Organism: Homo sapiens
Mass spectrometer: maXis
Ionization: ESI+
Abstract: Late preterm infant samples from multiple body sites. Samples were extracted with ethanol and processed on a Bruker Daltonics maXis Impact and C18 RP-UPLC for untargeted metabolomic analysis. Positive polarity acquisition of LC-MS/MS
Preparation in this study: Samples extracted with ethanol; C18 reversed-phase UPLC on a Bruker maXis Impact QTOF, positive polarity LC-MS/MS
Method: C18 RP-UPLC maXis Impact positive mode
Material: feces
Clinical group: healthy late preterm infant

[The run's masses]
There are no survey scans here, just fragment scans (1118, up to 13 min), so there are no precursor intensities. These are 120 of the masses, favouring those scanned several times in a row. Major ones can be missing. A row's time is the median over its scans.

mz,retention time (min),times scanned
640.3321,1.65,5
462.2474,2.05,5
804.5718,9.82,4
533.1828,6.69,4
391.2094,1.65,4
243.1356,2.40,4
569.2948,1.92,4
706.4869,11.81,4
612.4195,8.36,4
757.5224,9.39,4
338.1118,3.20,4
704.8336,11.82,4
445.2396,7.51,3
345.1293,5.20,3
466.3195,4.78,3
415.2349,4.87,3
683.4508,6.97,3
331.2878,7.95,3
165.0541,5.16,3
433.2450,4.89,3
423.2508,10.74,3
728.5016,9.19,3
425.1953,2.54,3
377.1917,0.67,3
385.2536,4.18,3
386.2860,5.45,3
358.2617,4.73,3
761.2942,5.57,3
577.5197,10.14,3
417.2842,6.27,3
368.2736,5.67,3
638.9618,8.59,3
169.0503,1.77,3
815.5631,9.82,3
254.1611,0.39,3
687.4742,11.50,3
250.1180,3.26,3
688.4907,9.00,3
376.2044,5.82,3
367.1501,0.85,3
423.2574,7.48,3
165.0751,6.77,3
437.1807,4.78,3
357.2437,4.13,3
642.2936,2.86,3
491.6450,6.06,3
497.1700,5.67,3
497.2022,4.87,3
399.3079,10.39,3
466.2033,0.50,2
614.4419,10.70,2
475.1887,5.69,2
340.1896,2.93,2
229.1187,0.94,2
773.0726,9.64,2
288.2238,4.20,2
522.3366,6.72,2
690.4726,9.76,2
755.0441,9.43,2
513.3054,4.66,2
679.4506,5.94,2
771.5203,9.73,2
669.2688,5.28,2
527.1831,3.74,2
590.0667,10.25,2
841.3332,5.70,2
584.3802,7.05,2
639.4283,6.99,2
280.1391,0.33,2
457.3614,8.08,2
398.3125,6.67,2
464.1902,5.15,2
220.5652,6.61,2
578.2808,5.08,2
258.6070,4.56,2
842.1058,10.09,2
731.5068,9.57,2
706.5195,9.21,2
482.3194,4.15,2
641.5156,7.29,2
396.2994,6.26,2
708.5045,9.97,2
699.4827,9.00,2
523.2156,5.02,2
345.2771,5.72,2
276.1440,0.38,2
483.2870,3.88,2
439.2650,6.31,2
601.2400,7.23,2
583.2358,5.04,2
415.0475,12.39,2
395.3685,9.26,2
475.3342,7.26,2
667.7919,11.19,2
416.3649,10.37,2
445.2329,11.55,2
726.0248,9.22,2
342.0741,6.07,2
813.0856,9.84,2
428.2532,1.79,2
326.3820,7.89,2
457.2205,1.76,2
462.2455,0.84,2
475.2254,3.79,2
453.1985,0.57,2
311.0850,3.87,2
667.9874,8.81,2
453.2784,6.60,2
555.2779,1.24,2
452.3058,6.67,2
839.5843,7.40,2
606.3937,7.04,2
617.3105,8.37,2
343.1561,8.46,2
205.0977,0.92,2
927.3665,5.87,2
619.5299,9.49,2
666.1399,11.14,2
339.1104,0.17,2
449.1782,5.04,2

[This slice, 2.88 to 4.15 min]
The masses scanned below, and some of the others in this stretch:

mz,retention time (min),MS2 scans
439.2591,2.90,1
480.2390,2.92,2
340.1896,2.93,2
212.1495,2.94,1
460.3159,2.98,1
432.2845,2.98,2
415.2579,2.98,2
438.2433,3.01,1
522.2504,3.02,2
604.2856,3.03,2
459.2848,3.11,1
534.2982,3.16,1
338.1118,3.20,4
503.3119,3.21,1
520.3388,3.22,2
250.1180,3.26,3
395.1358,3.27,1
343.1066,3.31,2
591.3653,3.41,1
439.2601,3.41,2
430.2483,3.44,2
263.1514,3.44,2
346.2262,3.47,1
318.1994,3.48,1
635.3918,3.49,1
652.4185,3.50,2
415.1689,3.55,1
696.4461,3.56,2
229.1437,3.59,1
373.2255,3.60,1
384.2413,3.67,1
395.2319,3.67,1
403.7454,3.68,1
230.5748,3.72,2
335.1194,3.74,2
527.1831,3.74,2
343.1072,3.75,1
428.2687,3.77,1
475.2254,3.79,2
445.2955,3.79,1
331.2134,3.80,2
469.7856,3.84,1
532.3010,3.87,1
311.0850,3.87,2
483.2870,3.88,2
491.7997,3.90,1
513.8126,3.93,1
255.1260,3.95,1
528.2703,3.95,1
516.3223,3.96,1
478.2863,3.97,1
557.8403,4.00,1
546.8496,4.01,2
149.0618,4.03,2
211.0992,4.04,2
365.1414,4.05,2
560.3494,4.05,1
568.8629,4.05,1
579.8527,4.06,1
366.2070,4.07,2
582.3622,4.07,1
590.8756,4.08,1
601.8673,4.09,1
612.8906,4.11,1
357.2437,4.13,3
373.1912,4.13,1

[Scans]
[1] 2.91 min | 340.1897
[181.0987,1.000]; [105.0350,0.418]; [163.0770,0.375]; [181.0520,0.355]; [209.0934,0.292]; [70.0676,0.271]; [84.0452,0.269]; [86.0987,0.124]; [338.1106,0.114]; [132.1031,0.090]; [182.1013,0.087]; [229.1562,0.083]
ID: C16H26N3O5+; most likely C16H25N3O5 as [M+H]+. No structure assigned. Confidence 0.85.
Ranked candidates for C16H25N3O5 [M+H]+: CC(C)CC(NC(=O)C1CCCN1C(=O)C1CCC(=O)N1)C(=O)O (in silico) (0.06) | CCC(C)C(NC(=O)C1CCCN1C(=O)C1CCC(=O)N1)C(=O)O (in silico) (0.05) | other (0.89)
Fragment ions: m/z 229.1562 C11H21N2O3+ | m/z 209.0934 C10H13N2O3+ | m/z 181.0987 C9H13N2O2+ | m/z 181.0520 C9H9O4+ | m/z 163.0770 C10H11O2+ | m/z 132.1031 C6H14NO2+ | m/z 105.0350 C7H5O+ | m/z 84.0452 C4H6NO+

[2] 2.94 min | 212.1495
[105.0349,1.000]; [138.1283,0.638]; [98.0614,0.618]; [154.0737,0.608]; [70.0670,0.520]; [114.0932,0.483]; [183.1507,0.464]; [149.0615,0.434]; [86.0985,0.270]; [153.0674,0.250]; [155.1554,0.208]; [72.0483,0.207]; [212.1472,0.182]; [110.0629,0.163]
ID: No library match. Formula: undetermined. Fragments with one fitting formula: 86.0985 C5H12N+, 70.0670 C4H8N+.

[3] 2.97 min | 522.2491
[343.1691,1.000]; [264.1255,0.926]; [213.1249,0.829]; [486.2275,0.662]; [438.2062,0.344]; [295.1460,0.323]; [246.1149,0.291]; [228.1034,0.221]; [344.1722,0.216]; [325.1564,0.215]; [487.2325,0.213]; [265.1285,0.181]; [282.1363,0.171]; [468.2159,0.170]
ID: C25H36N3O9+; most likely C25H35N3O9 as [M+H]+. No structure assigned. Confidence 0.86. Class: Carboxylic acids and derivatives. A better scan would help confirm this.
Ranked candidates for C25H35N3O9 [M+H]+: O=C(CNC(Cc1ccccc1)C(=O)N1CCCC1C(=O)N1CCCC1C(=O)O)C(O)C(O)C(O)CO (in silico) (0.12) | O=C(O)C1CCCN1C(=O)C1CCCN1C(=O)C(Cc1ccccc1)NCC1(O)OC(CO)C(O)C1O (in silico) (0.03) | other (0.85)
Fragment ions: m/z 486.2275 C25H32N3O7+ loss of 2 H2O | m/z 468.2159 C25H30N3O6+ loss of 3 H2O | m/z 438.2062 C24H28N3O5+ | m/z 282.1363 C14H20NO5+ | m/z 264.1255 C14H18NO4+ | m/z 246.1149 C14H16NO3+ | m/z 228.1034 C14H14NO2+ | m/z 213.1249 C10H17N2O3+

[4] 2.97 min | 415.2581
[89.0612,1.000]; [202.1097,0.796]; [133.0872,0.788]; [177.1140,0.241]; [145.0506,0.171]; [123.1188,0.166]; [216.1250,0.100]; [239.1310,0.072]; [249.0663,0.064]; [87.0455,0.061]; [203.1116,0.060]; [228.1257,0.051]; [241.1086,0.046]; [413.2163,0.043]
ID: Likely Nonaethylene glycol, OCCOCCOCCOCCOCCOCCOCCOCCOCCO (C18H38O10, [M+H]+). Confidence 0.76. Class: Organooxygen compounds.
Ranked candidates for C18H38O10 [M+H]+: Nonaethylene glycol, OCCOCCOCCOCCOCCOCCOCCOCCOCCO (0.76) | other (0.24)
Fragment ions: m/z 177.1140 C8H17O4+ | m/z 145.0506 C6H9O4+ | m/z 133.0872 C6H13O3+ | m/z 123.1188 C9H15+ | m/z 89.0612 C4H9O2+ | m/z 87.0455 C4H7O2+

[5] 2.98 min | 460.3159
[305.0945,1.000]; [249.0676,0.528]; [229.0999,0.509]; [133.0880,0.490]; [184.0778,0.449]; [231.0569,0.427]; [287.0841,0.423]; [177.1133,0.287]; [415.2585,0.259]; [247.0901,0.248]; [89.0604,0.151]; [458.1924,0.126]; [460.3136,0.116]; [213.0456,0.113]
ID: Tentative composition C20H46NO10+. A better scan would help confirm this.

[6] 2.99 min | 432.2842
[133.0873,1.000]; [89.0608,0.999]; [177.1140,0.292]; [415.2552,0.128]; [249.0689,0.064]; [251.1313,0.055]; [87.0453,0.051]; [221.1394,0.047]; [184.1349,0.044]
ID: Appears at about the same time as scan 4, and the two masses fit one molecule, C18H38O10, as [M+H]+ there and [M+NH4]+ here. Likely Nonaethylene glycol, OCCOCCOCCOCCOCCOCCOCCOCCOCCO (C18H38O10, [M+NH4]+). Confidence 0.85. Class: Organooxygen compounds.
Ranked candidates for C18H38O10 [M+NH4]+: Nonaethylene glycol, OCCOCCOCCOCCOCCOCCOCCOCCOCCO (0.85) | other (0.15)
Fragment ions: m/z 415.2552 C18H39O10+ loss of NH3 | m/z 221.1394 C10H21O5+ | m/z 184.1349 C10H18NO2+ | m/z 177.1140 C8H17O4+ | m/z 133.0873 C6H13O3+ | m/z 89.0608 C4H9O2+ | m/z 87.0453 C4H7O2+

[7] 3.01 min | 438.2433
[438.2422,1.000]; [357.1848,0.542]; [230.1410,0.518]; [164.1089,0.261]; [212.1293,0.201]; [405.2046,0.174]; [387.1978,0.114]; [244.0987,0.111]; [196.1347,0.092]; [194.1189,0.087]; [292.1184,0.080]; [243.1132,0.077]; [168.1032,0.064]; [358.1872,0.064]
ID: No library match. Ranked ion formulas (unconfirmed): C22H36N3O4S+, score 0.12.

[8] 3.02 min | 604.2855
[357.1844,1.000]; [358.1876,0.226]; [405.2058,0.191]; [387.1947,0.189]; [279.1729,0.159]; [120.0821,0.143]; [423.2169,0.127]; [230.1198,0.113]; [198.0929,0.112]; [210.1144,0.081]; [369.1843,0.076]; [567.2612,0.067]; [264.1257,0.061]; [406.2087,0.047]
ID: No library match. Ranked ion formulas (unconfirmed): C35H42NO8+, score 0.18; C30H42N3O10+, score 0.10.

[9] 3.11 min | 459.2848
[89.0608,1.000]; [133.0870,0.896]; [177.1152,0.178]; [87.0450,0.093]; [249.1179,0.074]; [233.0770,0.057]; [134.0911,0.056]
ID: Likely decaethylene glycol, OCCOCCOCCOCCOCCOCCOCCOCCOCCOCCO (C20H42O11, [M+H]+). Confidence 0.86. Class: Organooxygen compounds.
Ranked candidates for C20H42O11 [M+H]+: decaethylene glycol, OCCOCCOCCOCCOCCOCCOCCOCCOCCOCCO (0.86) | other (0.14)
Fragment ions: m/z 133.0870 C6H13O3+ | m/z 89.0608 C4H9O2+ | m/z 87.0450 C4H7O2+

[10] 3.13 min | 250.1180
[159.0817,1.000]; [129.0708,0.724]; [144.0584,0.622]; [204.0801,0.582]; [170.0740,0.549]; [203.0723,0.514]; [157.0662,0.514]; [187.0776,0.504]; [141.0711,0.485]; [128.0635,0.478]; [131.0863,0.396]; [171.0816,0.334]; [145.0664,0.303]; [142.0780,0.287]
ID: Tentative composition C14H17O4+. What was isolated is the M+1 isotope of that ion. Confidence 0.87.

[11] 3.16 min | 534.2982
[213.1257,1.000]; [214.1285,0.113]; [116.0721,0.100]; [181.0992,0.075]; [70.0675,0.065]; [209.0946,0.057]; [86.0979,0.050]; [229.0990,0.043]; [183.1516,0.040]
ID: C26H40N5O7+; most likely C26H39N5O7 as [M+H]+. No structure assigned. Confidence 0.95.
Fragment ions: m/z 229.0990 C13H13N2O2+ | m/z 183.1516 C10H19N2O+ | m/z 181.0992 C9H13N2O2+ | m/z 116.0721 C5H10NO2+ | m/z 86.0979 C5H12N+

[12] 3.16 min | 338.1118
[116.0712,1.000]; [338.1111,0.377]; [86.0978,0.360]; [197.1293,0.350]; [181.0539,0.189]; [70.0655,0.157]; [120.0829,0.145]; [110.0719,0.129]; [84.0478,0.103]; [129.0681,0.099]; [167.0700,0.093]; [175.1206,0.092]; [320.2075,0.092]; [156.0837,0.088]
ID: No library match. Formula: undetermined. Fragments with one fitting formula: 116.0712 C5H10NO2+, 86.0978 C5H12N+, 70.0655 C4H8N+.

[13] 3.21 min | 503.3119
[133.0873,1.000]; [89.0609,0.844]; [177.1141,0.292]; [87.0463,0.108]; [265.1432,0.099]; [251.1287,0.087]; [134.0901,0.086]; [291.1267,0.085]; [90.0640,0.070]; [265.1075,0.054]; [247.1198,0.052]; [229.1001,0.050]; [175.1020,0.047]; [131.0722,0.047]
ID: C22H46O12, seen as [M+H]+; assigned to undecaethylene glycol, OCCOCCOCCOCCOCCOCCOCCOCCOCCOCCOCCO. Confidence 0.93. Class: Organooxygen compounds.
Ranked candidates for C22H46O12 [M+H]+: undecaethylene glycol, OCCOCCOCCOCCOCCOCCOCCOCCOCCOCCOCCO (0.93) | other (0.07)
Fragment ions: m/z 265.1432 C15H21O4+ | m/z 265.1075 C14H17O5+ | m/z 251.1287 C14H19O4+ | m/z 247.1198 C11H19O6+ | m/z 229.1001 C18H13+ | m/z 177.1141 C8H17O4+ | m/z 133.0873 C6H13O3+ | m/z 131.0722 C6H11O3+ | m/z 89.0609 C4H9O2+

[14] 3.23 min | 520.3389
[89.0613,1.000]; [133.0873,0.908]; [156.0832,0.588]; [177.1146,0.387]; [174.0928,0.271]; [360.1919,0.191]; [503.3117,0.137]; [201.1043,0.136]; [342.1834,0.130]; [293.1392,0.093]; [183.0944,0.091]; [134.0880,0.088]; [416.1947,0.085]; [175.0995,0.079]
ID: Elutes with scan 13, and together they fit one molecule, C22H46O12, as [M+H]+ there and [M+NH4]+ here. That would make the ion C22H50NO12+.
Fragment ions: m/z 503.3117 C22H47O12+ loss of NH3 | m/z 360.1919 C13H30NO10+ | m/z 174.0928 C11H12NO+ | m/z 156.0832 C11H10N+ | m/z 133.0873 C6H13O3+ | m/z 89.0613 C4H9O2+

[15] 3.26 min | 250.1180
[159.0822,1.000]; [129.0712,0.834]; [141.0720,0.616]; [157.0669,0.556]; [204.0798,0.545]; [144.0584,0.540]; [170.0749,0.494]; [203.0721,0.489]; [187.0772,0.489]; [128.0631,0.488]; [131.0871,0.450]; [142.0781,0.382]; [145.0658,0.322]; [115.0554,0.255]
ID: Tentative composition C14H17O4+. What was isolated is the M+1 isotope of that ion. Confidence 0.75.

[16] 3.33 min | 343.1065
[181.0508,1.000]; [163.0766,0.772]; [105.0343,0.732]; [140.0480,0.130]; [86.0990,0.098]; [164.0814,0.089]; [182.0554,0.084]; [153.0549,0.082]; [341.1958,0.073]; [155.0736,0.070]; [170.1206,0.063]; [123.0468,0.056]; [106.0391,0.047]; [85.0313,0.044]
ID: [M+H-H2O]+ of C15H20O10; a weak lead is COc1cc(C(=O)OCC2OC(O)C(O)C(O)C2O)cc(OC)c1O or something close to it. Confidence 0.51.
Ranked candidates for C15H20O10 [M+H-H2O]+: COc1cc(C(=O)OCC2OC(O)C(O)C(O)C2O)cc(OC)c1O (0.30) | Benzoic acid + 1O, 2MeO, O-Hex, COc1cc(C(=O)OC2OC(CO)C(O)C(O)C2O)cc(OC)c1O (0.08) | COc1cc(C(=O)OC2C(O)OC(CO)C(O)C2O)cc(OC)c1O (0.05) | COc1cc(C(=O)OC2C(O)C(O)OC(CO)C2O)cc(OC)c1O (in silico) (0.04) | other (0.53)
Fragment ions: m/z 181.0508 C9H9O4+ | m/z 163.0766 C10H11O2+ | m/z 153.0549 C8H9O3+ | m/z 105.0343 C7H5O+

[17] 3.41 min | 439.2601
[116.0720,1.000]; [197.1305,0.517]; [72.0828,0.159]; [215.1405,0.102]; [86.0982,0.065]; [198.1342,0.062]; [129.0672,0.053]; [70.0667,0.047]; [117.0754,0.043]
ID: C21H35N4O6+; most likely C21H34N4O6 as [M+H]+. No structure assigned. A better scan would help confirm this. Confidence 0.81.
Fragment ions: m/z 215.1405 C10H19N2O3+ | m/z 197.1305 C10H17N2O2+ | m/z 129.0672 C5H9N2O2+ | m/z 116.0720 C5H10NO2+ | m/z 86.0982 C5H12N+ | m/z 72.0828 C4H10N+ | m/z 70.0667 C4H8N+

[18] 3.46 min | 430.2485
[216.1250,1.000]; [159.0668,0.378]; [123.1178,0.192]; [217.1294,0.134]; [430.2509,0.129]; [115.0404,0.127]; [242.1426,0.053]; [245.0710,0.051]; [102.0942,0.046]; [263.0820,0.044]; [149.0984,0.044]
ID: Likely COC(=O)CCC(=O)OCCN1C(C)(C)CC(OC(=O)CCC(=O)OC)CC1(C)C (C21H35NO8, [M+H]+). Confidence 0.76. Class: Carboxylic acids and derivatives.
Ranked candidates for C21H35NO8 [M+H]+: COC(=O)CCC(=O)OCCN1C(C)(C)CC(OC(=O)CCC(=O)OC)CC1(C)C (0.76) | other (0.24)
Fragment ions: m/z 216.1250 C10H18NO4+ | m/z 159.0668 C7H11O4+ | m/z 149.0984 C10H13O+ | m/z 123.1178 C9H15+ | m/z 115.0404 C5H7O3+

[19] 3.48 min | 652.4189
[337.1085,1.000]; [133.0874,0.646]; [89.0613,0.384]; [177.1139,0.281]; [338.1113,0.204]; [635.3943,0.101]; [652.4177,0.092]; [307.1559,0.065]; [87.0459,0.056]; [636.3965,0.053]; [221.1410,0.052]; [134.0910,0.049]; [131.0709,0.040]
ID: Ion formula C28H62NO15+; adduct and structure open. Confidence 0.98. Class: Organooxygen compounds.
Fragment ions: m/z 652.4177 precursor | m/z 635.3943 C28H59O15+ loss of NH3 | m/z 307.1559 C17H23O5+ | m/z 221.1410 C10H21O5+ | m/z 177.1139 C8H17O4+ | m/z 133.0874 C6H13O3+ | m/z 131.0709 C6H11O3+ | m/z 89.0613 C4H9O2+ | m/z 87.0459 C4H7O2+

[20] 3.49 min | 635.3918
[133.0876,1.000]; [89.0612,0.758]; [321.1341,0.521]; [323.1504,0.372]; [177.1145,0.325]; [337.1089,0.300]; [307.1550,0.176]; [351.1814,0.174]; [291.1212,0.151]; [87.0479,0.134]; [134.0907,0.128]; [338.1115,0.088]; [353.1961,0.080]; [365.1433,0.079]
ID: Likely HO-PEG14-OH, OCCOCCOCCOCCOCCOCCOCCOCCOCCOCCOCCOCCOCCOCCO (C28H58O15, [M+H]+). Confidence 0.78. Class: Organooxygen compounds.
Ranked candidates for C28H58O15 [M+H]+: HO-PEG14-OH, OCCOCCOCCOCCOCCOCCOCCOCCOCCOCCOCCOCCOCCOCCO (0.78) | other (0.22)
Fragment ions: m/z 323.1504 C17H23O6+ | m/z 321.1341 C17H21O6+ | m/z 307.1550 C17H23O5+ | m/z 177.1145 C8H17O4+ | m/z 133.0876 C6H13O3+ | m/z 89.0612 C4H9O2+

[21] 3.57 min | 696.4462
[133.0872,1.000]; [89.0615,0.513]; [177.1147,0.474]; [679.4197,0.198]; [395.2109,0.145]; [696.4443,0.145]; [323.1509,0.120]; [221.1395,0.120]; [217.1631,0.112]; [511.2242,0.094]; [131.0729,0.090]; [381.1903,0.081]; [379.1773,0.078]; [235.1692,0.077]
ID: Tentative composition C30H66NO16+. Confidence 0.82. Class: Organooxygen compounds.
Fragment ions: m/z 696.4443 precursor | m/z 679.4197 C30H63O16+ loss of NH3 | m/z 511.2242 C18H39O16+ | m/z 379.1773 C20H27O7+ | m/z 323.1509 C17H23O6+ | m/z 235.1692 C15H23O2+ | m/z 221.1395 C10H21O5+ | m/z 133.0872 C6H13O3+ | m/z 89.0615 C4H9O2+

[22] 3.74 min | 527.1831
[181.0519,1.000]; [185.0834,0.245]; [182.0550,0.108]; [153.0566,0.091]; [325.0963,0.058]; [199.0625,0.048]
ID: [M+H]+ of C24H30O13; a weak lead is COc1cc(C(=O)OCC2OC(Oc3cc(OC)c(OC)c(OC)c3)C(O)C(O)C2O)cc(OC)c1O or something close to it. Confidence 0.53.
Ranked candidates for C24H30O13 [M+H]+: COc1cc(C(=O)OCC2OC(Oc3cc(OC)c(OC)c(OC)c3)C(O)C(O)C2O)cc(OC)c1O (0.12) | COc1cc(OC)c(OC2OC(COC(=O)c3cc(OC)c(O)c(OC)c3)C(O)C(O)C2O)c(OC)c1 (in silico) (0.04) | other (0.84)
Fragment ions: m/z 325.0963 C15H17O8+ | m/z 199.0625 C9H11O5+ | m/z 185.0834 C9H13O4+ | m/z 181.0519 C9H9O4+ | m/z 153.0566 C8H9O3+

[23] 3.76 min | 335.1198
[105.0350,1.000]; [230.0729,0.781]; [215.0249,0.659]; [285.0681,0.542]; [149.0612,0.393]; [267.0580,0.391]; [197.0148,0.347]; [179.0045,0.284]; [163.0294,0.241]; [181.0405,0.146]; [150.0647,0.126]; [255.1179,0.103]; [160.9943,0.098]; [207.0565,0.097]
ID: Likely metal adduct ion. Confidence 0.66.

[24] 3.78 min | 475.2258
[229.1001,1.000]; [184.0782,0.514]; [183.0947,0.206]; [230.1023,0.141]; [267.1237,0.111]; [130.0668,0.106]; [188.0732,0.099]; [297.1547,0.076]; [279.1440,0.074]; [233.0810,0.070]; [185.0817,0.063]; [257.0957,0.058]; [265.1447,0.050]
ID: Tentative composition C23H31N4O7+. Confidence 0.66.
Fragment ions: m/z 297.1547 C13H21N4O4+ | m/z 188.0732 C11H10NO2+ | m/z 184.0782 C12H10NO+ | m/z 130.0668 C9H8N+

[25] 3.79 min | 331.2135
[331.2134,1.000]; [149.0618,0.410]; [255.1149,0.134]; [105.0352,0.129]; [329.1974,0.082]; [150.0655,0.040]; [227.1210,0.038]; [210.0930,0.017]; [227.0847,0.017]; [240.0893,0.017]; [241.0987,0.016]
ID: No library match. Ranked ion formulas (unconfirmed): C18H27N4O2+, score 0.10.

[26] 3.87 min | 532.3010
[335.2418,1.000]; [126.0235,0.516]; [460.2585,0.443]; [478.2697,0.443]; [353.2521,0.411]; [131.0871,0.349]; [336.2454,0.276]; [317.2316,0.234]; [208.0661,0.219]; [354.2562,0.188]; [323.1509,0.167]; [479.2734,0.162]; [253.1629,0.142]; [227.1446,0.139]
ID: Tentative composition C26H46NO8S+. Confidence 0.59.
Fragment ions: m/z 460.2585 C26H38NO4S+ | m/z 208.0661 C7H14NO4S+ | m/z 131.0871 C10H11+ | m/z 126.0235 C2H8NO3S+

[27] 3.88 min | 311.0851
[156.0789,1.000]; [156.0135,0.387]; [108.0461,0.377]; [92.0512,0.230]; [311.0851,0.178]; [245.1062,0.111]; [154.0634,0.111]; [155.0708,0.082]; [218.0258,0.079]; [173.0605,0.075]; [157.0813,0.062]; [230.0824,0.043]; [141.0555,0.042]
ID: [M+H]+ of C12H14N4O4S; best candidate, uncertain: Sulfadimethoxine, COc1cc(NS(=O)(=O)c2ccc(N)cc2)nc(OC)n1. A better scan would help confirm this. Confidence 0.61.
Ranked candidates for C12H14N4O4S [M+H]+: Sulfadimethoxine, COc1cc(NS(=O)(=O)c2ccc(N)cc2)nc(OC)n1 (0.61) | sulphamoprine, COc1cc(OC)nc(NS(=O)(=O)c2ccc(N)cc2)n1 (0.07) | Sulfadoxine, COc1ncnc(NS(=O)(=O)c2ccc(N)cc2)c1OC (0.04) | other (0.28)
Fragment ions: m/z 311.0851 precursor | m/z 245.1062 C12H13N4O2+ loss of H2O2S | m/z 156.0135 C6H6NO2S+ | m/z 155.0708 C8H11O3+ | m/z 141.0555 C7H9O3+ | m/z 108.0461 C6H6NO+ | m/z 92.0512 C6H6N+

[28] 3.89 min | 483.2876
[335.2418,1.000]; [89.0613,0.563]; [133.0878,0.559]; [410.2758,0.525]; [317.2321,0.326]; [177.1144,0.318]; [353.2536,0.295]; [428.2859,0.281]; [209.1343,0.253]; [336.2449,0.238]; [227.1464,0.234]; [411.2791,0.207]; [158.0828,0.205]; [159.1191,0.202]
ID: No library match. Formula: undetermined. Fragments with one fitting formula: 89.0613 C4H9O2+.

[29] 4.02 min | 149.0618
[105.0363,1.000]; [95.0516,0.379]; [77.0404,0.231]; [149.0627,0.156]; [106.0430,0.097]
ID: Tentative composition C9H9O2+. A better scan would help confirm this. Some main peaks are unassigned, so the spectrum may be mixed.

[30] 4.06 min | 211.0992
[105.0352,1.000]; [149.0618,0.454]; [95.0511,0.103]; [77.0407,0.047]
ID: Likely 2-(2-Hydroxyethoxy)ethyl benzoate, O=C(OCCOCCO)c1ccccc1 (C11H14O4, [M+H]+). Confidence 0.75. Class: Benzene and substituted derivatives.
Ranked candidates for C11H14O4 [M+H]+: 2-(2-Hydroxyethoxy)ethyl benzoate, O=C(OCCOCCO)c1ccccc1 (0.75) | other (0.25)
Fragment ions: m/z 149.0618 C9H9O2+ loss of C2H6O2 | m/z 105.0352 C7H5O+ benzoyl | m/z 95.0511 C6H7O+ | m/z 77.0407 C6H5+ phenyl

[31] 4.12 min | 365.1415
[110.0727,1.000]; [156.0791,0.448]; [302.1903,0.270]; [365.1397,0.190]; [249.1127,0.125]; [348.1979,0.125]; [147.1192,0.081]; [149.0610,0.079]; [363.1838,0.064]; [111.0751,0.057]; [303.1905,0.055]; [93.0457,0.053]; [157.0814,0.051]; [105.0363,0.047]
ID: [M+Na]+ of C20H22O5; a weak lead is Di(propylene glycol) dibenzoate, CC(COCC(C)OC(=O)c1ccccc1)OC(=O)c1ccccc1 or something close to it. A better scan would help confirm this. Confidence 0.53.
Ranked candidates for C20H22O5 [M+Na]+: Di(propylene glycol) dibenzoate, CC(COCC(C)OC(=O)c1ccccc1)OC(=O)c1ccccc1 (0.10) | 3-(3-benzoyloxypropoxy)propyl benzoate, O=C(OCCCOCCCOC(=O)c1ccccc1)c1ccccc1 (0.05) | 2-(2-benzoyloxypropoxy)propyl benzoate, CC(COC(=O)c1ccccc1)OCC(C)OC(=O)c1ccccc1 (0.04) | [2-(benzoyloxymethyl)-2-(hydroxymethyl)butyl] benzoate, CCC(CO)(COC(=O)c1ccccc1)COC(=O)c1ccccc1 (0.03) | other (0.78)
Fragment ions: m/z 365.1397 precursor | m/z 149.0610 C9H9O2+ | m/z 147.1192 C11H15+

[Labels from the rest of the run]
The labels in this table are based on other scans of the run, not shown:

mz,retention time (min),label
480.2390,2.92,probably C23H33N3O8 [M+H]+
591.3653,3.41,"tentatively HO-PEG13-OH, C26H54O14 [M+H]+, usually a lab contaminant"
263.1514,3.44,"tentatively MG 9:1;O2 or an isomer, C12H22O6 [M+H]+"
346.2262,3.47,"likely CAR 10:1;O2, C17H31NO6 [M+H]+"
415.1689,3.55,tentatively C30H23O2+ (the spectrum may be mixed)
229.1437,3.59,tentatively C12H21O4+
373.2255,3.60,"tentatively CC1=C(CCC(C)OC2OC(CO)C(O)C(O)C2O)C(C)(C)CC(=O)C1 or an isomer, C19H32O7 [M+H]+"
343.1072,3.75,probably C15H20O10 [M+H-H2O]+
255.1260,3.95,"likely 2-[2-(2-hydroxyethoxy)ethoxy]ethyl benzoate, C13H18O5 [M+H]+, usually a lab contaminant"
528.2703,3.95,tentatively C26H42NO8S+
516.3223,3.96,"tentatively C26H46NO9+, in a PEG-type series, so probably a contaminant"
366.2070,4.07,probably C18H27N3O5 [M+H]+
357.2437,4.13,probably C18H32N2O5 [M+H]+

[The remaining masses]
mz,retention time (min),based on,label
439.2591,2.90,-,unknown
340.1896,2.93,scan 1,probably C16H25N3O5 [M+H]+
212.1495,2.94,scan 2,unknown
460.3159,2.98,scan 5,tentatively C20H46NO10+
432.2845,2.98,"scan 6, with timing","probably [M+NH4]+ of the molecule that gives 415.2579 (likely Nonaethylene glycol), usually a lab contaminant"
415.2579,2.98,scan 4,"likely Nonaethylene glycol, C18H38O10 [M+H]+, usually a lab contaminant"
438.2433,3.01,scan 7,unknown
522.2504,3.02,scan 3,probably C25H35N3O9 [M+H]+
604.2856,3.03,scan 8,unknown
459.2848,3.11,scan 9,"likely decaethylene glycol, C20H42O11 [M+H]+, usually a lab contaminant"
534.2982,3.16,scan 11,probably C26H39N5O7 [M+H]+
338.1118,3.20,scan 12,unknown
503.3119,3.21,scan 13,"undecaethylene glycol, C22H46O12 [M+H]+, usually a lab contaminant"
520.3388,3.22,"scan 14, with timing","probably [M+NH4]+ of the molecule that gives 503.3119 (undecaethylene glycol), usually a lab contaminant"
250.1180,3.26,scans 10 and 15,perhaps an isotope peak of C14H17O4+
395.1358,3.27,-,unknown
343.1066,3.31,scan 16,"tentatively COc1cc(C(=O)OCC2OC(O)C(O)C(O)C2O)cc(OC)c1O or an isomer, C15H20O10 [M+H-H2O]+"
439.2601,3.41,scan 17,probably C21H34N4O6 [M+H]+
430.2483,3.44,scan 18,"likely COC(=O)CCC(=O)OCCN1C(C)(C)CC(OC(=O)CCC(=O)OC)CC1(C)C, C21H35NO8 [M+H]+, usually a lab contaminant"
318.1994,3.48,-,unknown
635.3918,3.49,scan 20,"likely HO-PEG14-OH, C28H58O15 [M+H]+, usually a lab contaminant"
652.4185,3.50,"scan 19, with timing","probably [M+NH4]+ of the molecule that gives 635.3918 (likely HO-PEG14-OH), usually a lab contaminant"
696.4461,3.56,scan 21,"tentatively C30H66NO16+, in a PEG-type series, so probably a contaminant"
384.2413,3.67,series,"probably a PEG-type polymer or detergent, one of a series with steps of C2H4O"
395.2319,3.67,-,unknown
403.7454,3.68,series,"probably a PEG-type polymer or detergent, one of a series with steps of C2H4O"
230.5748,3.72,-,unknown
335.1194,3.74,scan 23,probably a metal adduct ion
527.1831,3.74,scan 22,"tentatively COc1cc(C(=O)OCC2OC(Oc3cc(OC)c(OC)c(OC)c3)C(O)C(O)C2O)cc(OC)c1O or an isomer, C24H30O13 [M+H]+"
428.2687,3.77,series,"probably a PEG-type polymer or detergent, one of a series with steps of C2H4O"
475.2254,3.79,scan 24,tentatively C23H31N4O7+
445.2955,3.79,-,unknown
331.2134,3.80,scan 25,unknown
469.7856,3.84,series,"probably a PEG-type polymer or detergent, one of a series with steps of C2H4O"
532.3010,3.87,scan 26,tentatively C26H46NO8S+
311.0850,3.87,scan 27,"tentatively Sulfadimethoxine, C12H14N4O4S [M+H]+, often an added standard"
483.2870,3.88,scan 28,unknown
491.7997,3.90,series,"probably a PEG-type polymer or detergent, one of a series with steps of C2H4O"
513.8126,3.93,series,"probably a PEG-type polymer or detergent, one of a series with steps of C2H4O"
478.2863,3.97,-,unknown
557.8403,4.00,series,"probably a PEG-type polymer or detergent, one of a series with steps of C2H4O"
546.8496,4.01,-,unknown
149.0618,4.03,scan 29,tentatively C9H9O2+ (the spectrum may be mixed)
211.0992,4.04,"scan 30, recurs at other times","likely 2-(2-Hydroxyethoxy)ethyl benzoate, C11H14O4 [M+H]+, usually a lab contaminant (perhaps background, or a peak's tail)"
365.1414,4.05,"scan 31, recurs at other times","tentatively Di(propylene glycol) dibenzoate or an isomer, C20H22O5 [M+Na]+, usually a lab contaminant (perhaps background, or a peak's tail)"
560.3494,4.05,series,"probably a PEG-type polymer or detergent, one of a series with steps of C2H4O"
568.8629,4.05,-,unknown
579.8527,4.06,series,"probably a PEG-type polymer or detergent, one of a series with steps of C2H4O"
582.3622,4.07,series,"probably a PEG-type polymer or detergent, one of a series with steps of C2H4O"
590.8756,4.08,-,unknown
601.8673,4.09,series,"probably a PEG-type polymer or detergent, one of a series with steps of C2H4O"
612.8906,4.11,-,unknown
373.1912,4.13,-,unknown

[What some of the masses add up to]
- At 2.98 min, 2 masses probably come from one molecule, likely Nonaethylene glycol (C18H38O10), usually a lab contaminant: 415.2579 [M+H]+ and 432.2845 [M+NH4]+.
- At 3.21 min, 2 masses probably come from one molecule, undecaethylene glycol (C22H46O12), usually a lab contaminant: 503.3119 [M+H]+ and 520.3388 [M+NH4]+.
- At 3.49 min, 2 masses probably come from one molecule, likely HO-PEG14-OH (C28H58O15), usually a lab contaminant: 635.3918 [M+H]+ and 652.4185 [M+NH4]+.